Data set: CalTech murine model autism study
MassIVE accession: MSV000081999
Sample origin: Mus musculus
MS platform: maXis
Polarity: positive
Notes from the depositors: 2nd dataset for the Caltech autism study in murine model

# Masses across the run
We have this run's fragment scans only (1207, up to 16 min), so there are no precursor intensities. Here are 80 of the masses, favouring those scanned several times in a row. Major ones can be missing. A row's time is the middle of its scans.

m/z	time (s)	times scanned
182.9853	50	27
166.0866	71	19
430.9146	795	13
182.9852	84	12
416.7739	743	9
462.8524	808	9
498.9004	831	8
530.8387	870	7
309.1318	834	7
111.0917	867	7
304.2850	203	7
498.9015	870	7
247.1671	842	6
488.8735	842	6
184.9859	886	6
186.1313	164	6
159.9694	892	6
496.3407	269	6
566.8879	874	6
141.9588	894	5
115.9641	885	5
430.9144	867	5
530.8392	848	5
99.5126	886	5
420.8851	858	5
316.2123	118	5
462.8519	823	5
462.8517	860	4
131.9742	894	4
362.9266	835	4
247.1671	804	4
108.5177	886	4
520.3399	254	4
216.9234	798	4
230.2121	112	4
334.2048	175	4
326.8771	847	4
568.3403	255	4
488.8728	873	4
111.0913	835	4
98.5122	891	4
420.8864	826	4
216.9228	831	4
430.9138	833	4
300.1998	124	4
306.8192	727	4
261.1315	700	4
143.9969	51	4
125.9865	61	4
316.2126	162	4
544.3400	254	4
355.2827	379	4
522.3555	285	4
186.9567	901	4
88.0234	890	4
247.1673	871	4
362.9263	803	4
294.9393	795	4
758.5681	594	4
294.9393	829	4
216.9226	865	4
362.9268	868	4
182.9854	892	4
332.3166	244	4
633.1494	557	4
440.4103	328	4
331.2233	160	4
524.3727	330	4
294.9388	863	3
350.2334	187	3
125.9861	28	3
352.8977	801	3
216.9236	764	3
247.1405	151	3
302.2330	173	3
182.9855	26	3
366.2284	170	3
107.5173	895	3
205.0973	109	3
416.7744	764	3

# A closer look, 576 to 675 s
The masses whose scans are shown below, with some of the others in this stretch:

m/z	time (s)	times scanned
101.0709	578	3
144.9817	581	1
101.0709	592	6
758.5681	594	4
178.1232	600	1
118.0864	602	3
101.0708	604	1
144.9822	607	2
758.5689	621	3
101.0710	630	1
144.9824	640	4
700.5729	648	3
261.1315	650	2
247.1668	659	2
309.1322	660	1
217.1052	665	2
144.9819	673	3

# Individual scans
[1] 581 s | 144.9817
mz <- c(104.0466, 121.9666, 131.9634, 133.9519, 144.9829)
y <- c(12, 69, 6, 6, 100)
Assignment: Best ion formula, uncertain: C5H2N2NaS+. This scan alone may not settle the call.

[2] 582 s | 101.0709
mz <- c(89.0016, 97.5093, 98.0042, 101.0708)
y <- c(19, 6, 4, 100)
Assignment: Best ion formula, uncertain: C4H9N2O+. This scan alone may not settle the call.

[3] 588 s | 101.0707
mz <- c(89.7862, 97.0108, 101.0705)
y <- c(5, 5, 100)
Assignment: Best ion formula, uncertain: C4H9N2O+. This scan alone may not settle the call.

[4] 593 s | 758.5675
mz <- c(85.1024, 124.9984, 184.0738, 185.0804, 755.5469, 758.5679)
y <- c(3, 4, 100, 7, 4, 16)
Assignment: phosphatidylcholine; PC 34:2; C42H80NO8P; [M+H]+.

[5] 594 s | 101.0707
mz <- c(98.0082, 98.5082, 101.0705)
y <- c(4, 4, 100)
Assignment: Best ion formula, uncertain: C4H9N2O+. This scan alone may not settle the call.

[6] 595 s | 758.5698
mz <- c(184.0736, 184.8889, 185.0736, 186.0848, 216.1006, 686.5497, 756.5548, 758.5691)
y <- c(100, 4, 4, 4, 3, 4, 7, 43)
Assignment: Fragments are those of a phosphatidylcholine. Mass fits PC 34:2, C42H80NO8P, as [M+H]+.

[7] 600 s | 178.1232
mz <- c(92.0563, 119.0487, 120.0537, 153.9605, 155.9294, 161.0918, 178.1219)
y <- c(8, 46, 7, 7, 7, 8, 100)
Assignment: Neutral losses: C3H9N to 119.0487. The ion is C11H16NO+. This scan alone may not settle the call. Estimated probability 0.96.

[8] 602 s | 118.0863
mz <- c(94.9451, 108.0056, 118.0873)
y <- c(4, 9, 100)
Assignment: The ion is C5H12NO2+. This scan alone may not settle the call.

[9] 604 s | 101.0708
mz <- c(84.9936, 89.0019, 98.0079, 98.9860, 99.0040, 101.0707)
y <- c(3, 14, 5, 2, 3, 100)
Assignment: Best ion formula, uncertain: C4H9N2O+.

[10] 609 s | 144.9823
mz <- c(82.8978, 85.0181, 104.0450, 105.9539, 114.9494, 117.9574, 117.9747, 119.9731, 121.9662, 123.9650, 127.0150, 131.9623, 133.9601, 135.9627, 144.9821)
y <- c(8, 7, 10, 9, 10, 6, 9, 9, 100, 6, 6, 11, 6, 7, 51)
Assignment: Best ion formula, uncertain: C2H7ClO3P+. This scan alone may not settle the call. Much of the strong signal is not assigned to this ion.

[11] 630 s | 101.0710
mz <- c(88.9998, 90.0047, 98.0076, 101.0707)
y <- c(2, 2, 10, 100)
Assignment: Best ion formula, uncertain: C4H9N2O+. This scan alone may not settle the call.

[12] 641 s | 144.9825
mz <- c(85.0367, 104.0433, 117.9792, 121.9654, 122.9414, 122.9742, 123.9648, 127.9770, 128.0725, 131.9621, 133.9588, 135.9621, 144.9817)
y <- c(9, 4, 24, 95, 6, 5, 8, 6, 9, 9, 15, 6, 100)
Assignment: Likely inorganic or metal-containing ion. Estimated probability 0.80.

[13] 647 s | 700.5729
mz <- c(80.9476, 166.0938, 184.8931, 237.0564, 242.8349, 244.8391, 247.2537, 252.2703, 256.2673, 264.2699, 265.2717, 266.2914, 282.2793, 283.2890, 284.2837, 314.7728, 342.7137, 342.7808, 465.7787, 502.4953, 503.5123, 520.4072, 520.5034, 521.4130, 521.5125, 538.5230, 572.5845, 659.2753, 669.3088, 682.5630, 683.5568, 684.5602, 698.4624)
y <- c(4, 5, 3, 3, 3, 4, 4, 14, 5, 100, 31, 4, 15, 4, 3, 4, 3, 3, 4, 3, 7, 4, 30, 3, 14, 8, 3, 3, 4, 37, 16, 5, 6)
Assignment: Level 3: HexCer 18:1;O2/16:0 | C40H77NO8 | [M+H]+.

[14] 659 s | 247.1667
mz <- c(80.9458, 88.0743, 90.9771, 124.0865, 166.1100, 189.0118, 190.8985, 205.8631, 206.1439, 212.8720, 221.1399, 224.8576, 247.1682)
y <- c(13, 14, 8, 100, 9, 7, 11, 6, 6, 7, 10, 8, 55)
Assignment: Best ion formula, uncertain: C12H19N6+. This scan alone may not settle the call. Estimated probability 0.86.

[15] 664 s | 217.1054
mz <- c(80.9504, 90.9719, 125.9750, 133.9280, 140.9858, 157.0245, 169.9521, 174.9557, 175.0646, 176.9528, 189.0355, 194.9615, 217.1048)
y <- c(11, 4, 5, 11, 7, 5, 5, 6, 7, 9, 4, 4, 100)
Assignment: Likely inorganic or metal-containing ion. This scan alone may not settle the call. Estimated probability 0.75.

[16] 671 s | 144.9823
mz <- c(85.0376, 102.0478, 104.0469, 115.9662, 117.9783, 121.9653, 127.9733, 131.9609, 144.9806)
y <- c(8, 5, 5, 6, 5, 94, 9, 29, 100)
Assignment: Likely inorganic or metal-containing ion. Estimated probability 0.80.

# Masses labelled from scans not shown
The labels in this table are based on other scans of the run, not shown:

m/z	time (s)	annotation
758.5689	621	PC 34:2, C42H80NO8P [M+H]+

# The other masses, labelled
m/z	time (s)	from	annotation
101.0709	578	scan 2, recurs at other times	tentatively C4H9N2O+ (perhaps background, or a peak's tail)
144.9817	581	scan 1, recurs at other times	tentatively C5H2N2NaS+ (perhaps background, or a peak's tail)
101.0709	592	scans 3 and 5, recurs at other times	tentatively C4H9N2O+ (perhaps background, or a peak's tail)
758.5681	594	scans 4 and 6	PC 34:2, C42H80NO8P [M+H]+
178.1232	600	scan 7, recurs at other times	probably C11H16NO+ (perhaps background, or a peak's tail)
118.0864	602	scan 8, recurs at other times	probably C5H12NO2+ (perhaps background, or a peak's tail)
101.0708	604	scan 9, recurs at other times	tentatively C4H9N2O+ (perhaps background, or a peak's tail)
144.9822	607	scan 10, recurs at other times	tentatively C2H7ClO3P+ (the spectrum may be mixed) (perhaps background, or a peak's tail)
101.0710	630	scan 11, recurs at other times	tentatively C4H9N2O+ (perhaps background, or a peak's tail)
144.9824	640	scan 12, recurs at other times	probably an inorganic or metal-containing ion (perhaps background, or a peak's tail)
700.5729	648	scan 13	HexCer 18:1;O2/16:0, C40H77NO8 [M+H]+
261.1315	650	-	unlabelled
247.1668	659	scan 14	tentatively C12H19N6+
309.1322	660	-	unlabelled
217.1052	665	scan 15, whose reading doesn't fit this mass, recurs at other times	unlabelled (perhaps background, or a peak's tail)
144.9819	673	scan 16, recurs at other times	probably an inorganic or metal-containing ion (perhaps background, or a peak's tail)